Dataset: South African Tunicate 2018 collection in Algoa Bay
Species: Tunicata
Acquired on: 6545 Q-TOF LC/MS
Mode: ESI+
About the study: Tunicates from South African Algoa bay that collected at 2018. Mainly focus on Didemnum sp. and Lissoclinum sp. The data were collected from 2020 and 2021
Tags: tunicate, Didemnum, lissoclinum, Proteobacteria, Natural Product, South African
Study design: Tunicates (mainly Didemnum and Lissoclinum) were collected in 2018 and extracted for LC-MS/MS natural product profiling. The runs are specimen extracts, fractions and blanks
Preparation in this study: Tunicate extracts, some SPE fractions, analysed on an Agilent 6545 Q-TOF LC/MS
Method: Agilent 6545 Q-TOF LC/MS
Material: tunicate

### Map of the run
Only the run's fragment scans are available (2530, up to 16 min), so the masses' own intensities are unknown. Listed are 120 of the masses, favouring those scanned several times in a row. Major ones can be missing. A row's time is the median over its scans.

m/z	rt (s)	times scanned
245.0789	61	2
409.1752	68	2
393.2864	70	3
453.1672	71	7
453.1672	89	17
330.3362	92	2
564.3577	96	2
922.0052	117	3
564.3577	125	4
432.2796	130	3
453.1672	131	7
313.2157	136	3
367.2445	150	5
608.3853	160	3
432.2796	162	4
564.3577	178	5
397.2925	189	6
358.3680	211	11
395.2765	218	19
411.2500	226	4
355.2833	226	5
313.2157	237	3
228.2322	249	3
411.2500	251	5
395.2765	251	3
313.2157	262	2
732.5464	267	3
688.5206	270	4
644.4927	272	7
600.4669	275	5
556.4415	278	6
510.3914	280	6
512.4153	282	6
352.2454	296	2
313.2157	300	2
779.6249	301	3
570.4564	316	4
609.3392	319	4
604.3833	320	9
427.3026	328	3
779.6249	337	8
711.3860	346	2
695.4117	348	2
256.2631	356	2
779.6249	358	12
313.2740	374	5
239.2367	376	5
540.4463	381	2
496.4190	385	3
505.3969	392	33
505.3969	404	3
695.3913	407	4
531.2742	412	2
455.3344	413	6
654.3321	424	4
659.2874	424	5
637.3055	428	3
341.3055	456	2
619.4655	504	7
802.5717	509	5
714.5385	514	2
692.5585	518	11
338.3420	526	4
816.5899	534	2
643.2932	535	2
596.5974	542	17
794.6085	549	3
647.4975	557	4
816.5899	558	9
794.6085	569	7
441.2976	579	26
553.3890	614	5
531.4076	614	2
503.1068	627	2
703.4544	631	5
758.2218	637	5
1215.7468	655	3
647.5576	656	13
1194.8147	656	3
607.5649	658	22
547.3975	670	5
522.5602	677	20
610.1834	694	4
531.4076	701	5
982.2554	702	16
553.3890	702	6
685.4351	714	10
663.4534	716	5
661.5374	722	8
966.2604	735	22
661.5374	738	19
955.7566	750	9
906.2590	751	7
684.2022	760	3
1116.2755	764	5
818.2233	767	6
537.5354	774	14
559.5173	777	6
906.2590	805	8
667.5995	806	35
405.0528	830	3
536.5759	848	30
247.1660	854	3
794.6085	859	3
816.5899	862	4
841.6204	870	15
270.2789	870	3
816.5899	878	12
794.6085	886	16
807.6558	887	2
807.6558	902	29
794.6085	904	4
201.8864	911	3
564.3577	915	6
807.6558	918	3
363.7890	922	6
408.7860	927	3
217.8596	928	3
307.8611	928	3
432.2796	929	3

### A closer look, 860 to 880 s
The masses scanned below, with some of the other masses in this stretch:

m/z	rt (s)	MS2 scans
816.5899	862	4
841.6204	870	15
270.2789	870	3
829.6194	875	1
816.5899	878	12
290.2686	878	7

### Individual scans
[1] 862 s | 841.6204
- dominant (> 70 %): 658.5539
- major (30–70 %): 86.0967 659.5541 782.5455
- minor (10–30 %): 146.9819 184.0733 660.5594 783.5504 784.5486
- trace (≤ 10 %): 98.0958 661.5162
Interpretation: Likely the lipid SM 43:6;O2 (C48H87N2O6P, [M+Na]+).
Assigned peaks:
  783.5504: C45H79NNaO6P+•
  782.5455: C45H78NNaO6P+ (loss of C3H9N)
  146.9819: C2H5NaO4P+
  98.0958: C6H12N+
  86.0967: C5H12N+

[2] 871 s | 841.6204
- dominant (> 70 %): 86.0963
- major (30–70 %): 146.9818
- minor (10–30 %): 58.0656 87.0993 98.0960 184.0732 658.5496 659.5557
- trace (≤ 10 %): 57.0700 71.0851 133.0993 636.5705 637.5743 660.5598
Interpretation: Tentative composition C48H87N2NaO6P+.
Assigned peaks:
  146.9818: C2H5NaO4P+
  98.0960: C6H12N+
  86.0963: C5H12N+
  71.0851: C5H11+
  58.0656: C3H8N+
  57.0700: C4H9+

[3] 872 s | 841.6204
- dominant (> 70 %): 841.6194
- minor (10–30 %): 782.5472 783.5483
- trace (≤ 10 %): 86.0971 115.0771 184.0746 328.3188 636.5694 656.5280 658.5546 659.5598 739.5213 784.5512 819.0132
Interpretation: Likely the lipid SM 43:6;O2 (C48H87N2O6P, [M+Na]+).
Assigned peaks:
  841.6194: precursor
  782.5472: C45H78NNaO6P+ (loss of C3H9N)
  86.0971: C5H12N+

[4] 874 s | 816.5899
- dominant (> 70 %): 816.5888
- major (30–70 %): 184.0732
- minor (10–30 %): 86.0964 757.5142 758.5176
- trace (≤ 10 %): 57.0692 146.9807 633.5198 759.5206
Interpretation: Tentative composition C46H84NNaO7P+. Likely class: Glycerophospholipids.
Assigned peaks:
  816.5888: precursor
  757.5142: C43H75NaO7P+ (loss of C3H9N)
  146.9807: C2H5NaO4P+
  86.0964: C5H12N+
  57.0692: C4H9+

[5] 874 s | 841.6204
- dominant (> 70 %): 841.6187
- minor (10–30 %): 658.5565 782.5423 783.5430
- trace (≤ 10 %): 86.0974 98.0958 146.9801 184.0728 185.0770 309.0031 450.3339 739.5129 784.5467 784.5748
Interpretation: Likely the lipid SM 43:6;O2 (C48H87N2O6P, [M+Na]+).
Assigned peaks:
  841.6187: precursor
  784.5748: C46H82NaO6P+•
  783.5430: C44H77N2NaO6P+ (loss of C4H10)
  782.5423: C45H78NNaO6P+ (loss of C3H9N)
  739.5129: C42H73N2NaO5P+ (loss of C6H14O)
  146.9801: C4N2NaO3+
  98.0958: C6H12N+

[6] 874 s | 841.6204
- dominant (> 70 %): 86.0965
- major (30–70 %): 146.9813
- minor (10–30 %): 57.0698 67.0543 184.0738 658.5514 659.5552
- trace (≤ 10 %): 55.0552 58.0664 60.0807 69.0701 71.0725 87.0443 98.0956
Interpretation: Tentative composition C48H87N2NaO6P+.
Assigned peaks:
  146.9813: C2H5NaO4P+
  98.0956: C6H12N+
  87.0443: C4H7O2+
  86.0965: C5H12N+
  69.0701: C5H9+
  67.0543: C5H7+
  60.0807: C3H10N+
  57.0698: C4H9+

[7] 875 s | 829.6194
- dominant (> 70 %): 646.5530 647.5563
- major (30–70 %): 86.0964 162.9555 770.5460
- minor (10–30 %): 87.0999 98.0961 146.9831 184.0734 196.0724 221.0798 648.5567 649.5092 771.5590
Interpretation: Likely the lipid SM 42:5;O2 (C47H87N2O6P, [M+Na]+).
Assigned peaks:
  770.5460: C44H78NNaO6P+ (loss of C3H9N)
  146.9831: C4H4O4P+
  98.0961: C6H12N+
  86.0964: C5H12N+

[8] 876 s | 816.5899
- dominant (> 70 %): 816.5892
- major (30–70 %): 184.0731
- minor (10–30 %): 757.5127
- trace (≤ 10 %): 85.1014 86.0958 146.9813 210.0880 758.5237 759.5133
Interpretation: Tentative composition C46H84NNaO7P+. Likely class: Glycerophospholipids.
Assigned peaks:
  816.5892: precursor
  758.5237: C43H76NaO7P+•
  757.5127: C43H75NaO7P+ (loss of C3H9N)
  146.9813: C2H5NaO4P+
  86.0958: C5H12N+
  85.1014: C6H13+

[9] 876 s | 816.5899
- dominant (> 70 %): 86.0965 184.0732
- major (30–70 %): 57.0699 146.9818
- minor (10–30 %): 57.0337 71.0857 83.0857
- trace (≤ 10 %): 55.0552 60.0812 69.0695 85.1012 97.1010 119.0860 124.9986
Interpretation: Tentative composition C46H84NNaO7P+.
Assigned peaks:
  146.9818: C2H5NaO4P+
  119.0860: C9H11+
  97.1010: C7H13+
  86.0965: C5H12N+
  85.1012: C6H13+
  83.0857: C6H11+
  71.0857: C5H11+
  69.0695: C5H9+
  60.0812: C3H10N+
  57.0699: C4H9+
  57.0337: C3H5O+
  55.0552: C4H7+

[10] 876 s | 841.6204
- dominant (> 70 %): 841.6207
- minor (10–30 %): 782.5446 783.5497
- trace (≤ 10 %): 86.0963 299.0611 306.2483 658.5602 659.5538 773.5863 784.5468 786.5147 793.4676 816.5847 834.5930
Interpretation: Likely the lipid SM 43:6;O2 (C48H87N2O6P, [M+Na]+).
Assigned peaks:
  841.6207: precursor
  784.5468: C44H78N2NaO6P+•
  783.5497: C45H79NNaO6P+•
  782.5446: C45H78NNaO6P+ (loss of C3H9N)
  773.5863: C47H82O6P+ (loss of CH5N2Na)
  86.0963: C5H12N+

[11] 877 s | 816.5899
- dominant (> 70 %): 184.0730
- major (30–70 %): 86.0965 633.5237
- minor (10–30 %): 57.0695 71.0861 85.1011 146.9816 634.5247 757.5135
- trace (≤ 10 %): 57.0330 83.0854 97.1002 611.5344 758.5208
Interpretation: Tentative composition C46H84NNaO7P+. Likely class: Glycerophospholipids. This ion alone may not settle the call.
Assigned peaks:
  757.5135: C43H75NaO7P+ (loss of C3H9N)
  146.9816: C2H5NaO4P+
  97.1002: C7H13+
  86.0965: C5H12N+
  85.1011: C6H13+
  83.0854: C6H11+
  71.0861: C5H11+
  57.0695: C4H9+
  57.0330: C3H5O+

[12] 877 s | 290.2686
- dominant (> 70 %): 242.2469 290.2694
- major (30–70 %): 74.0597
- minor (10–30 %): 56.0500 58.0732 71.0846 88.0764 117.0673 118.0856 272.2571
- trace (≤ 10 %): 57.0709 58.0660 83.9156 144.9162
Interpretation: [M+H]+ of C16H35NO3; a weak lead is N,N-bis(2-hydroxyethyl)dodecan-1-amine oxide, CCCCCCCCCCCC[N+]([O-])(CCO)CCO or something close to it. Likely class: Organonitrogen compounds.
Assigned peaks:
  290.2694: precursor
  272.2571: C16H34NO2+ (loss of H2O)
  242.2469: C15H32NO+ (loss of CH4O2)
  118.0856: C5H12NO2+ (loss of C11H24O)
  88.0764: C4H10NO+
  74.0597: C3H8NO+
  71.0846: C5H11+
  58.0660: C3H8N+
  56.0500: C3H6N+
Possible structures for C16H35NO3 [M+H]+ (probability):
  0.44 N,N-bis(2-hydroxyethyl)dodecan-1-amine oxide, CCCCCCCCCCCC[N+]([O-])(CCO)CCO
  0.56 something else

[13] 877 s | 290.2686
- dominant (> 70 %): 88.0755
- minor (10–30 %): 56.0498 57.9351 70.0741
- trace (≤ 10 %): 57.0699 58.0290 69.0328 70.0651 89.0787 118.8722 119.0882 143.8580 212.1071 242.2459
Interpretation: Ion C16H36NO3+, likely [M+H]+ of C16H35NO3; structure open.
Assigned peaks:
  88.0755: C4H10NO+
  70.0651: C4H8N+
  69.0328: C4H5O+
  58.0290: C2H4NO+
  57.0699: C4H9+
  56.0498: C3H6N+

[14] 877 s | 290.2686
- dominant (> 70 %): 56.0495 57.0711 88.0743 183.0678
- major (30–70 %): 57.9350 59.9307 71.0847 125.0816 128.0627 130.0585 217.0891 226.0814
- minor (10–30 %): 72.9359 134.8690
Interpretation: Tentative composition C16H36NO3+. A better scan would help confirm this. Some main peaks are unassigned, so the spectrum may be mixed.

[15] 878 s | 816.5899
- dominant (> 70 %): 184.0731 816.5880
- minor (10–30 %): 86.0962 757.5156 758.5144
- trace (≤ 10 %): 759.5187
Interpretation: Tentative composition C46H84NNaO7P+. Likely class: Glycerophospholipids.
Assigned peaks:
  816.5880: precursor
  757.5156: C43H75NaO7P+ (loss of C3H9N)
  86.0962: C5H12N+

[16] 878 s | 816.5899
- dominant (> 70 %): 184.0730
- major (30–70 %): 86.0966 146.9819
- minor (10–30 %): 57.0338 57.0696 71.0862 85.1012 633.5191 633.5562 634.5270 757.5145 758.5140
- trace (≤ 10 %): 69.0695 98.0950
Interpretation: Tentative composition C46H84NNaO7P+. Likely class: Glycerophospholipids. This ion alone may not settle the call.
Assigned peaks:
  757.5145: C43H75NaO7P+ (loss of C3H9N)
  634.5270: C37H74NNaO3P+ (loss of C9H10O4)
  146.9819: C2H5NaO4P+
  86.0966: C5H12N+
  85.1012: C6H13+
  71.0862: C5H11+
  69.0695: C5H9+
  57.0696: C4H9+
  57.0338: C3H5O+

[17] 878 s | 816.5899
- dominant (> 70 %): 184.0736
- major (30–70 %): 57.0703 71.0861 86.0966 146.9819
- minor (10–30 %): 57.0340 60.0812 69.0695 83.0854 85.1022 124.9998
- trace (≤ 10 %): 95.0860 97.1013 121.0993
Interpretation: Tentative composition C46H84NNaO7P+.
Assigned peaks:
  146.9819: C2H5NaO4P+
  97.1013: C7H13+
  95.0860: C7H11+
  86.0966: C5H12N+
  83.0854: C6H11+
  71.0861: C5H11+
  69.0695: C5H9+
  60.0812: C3H10N+
  57.0703: C4H9+
  57.0340: C3H5O+

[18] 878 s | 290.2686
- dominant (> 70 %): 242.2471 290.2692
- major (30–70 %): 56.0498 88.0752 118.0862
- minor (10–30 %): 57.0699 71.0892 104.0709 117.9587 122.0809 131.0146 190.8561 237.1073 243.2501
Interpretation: Tentative composition C16H36NO3+.
Assigned peaks:
  290.2692: precursor
  242.2471: C15H32NO+ (loss of CH4O2)
  122.0809: C4H12NO3+ (loss of C12H24)
  118.0862: C5H12NO2+ (loss of C11H24O)
  104.0709: C4H10NO2+ (loss of C12H26O)
  88.0752: C4H10NO+
  57.0699: C4H9+
  56.0498: C3H6N+
Possible structures for C16H35NO3 [M+H]+ (probability):
  0.47 N,N-bis(2-hydroxyethyl)dodecan-1-amine oxide, CCCCCCCCCCCC[N+]([O-])(CCO)CCO
  0.53 something else

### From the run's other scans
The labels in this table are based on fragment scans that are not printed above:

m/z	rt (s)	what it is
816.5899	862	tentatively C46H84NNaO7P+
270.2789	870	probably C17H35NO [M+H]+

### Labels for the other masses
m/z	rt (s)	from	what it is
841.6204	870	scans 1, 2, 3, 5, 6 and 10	likely SM 43:6;O2, C48H87N2O6P [M+Na]+
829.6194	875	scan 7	likely SM 42:5;O2, C47H87N2O6P [M+Na]+
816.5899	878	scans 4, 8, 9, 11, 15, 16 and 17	tentatively C46H84NNaO7P+
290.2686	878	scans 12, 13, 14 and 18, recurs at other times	tentatively N,N-bis(2-hydroxyethyl)dodecan-1-amine oxide or an isomer, C16H35NO3 [M+H]+, usually a lab contaminant (perhaps background, or a peak's tail)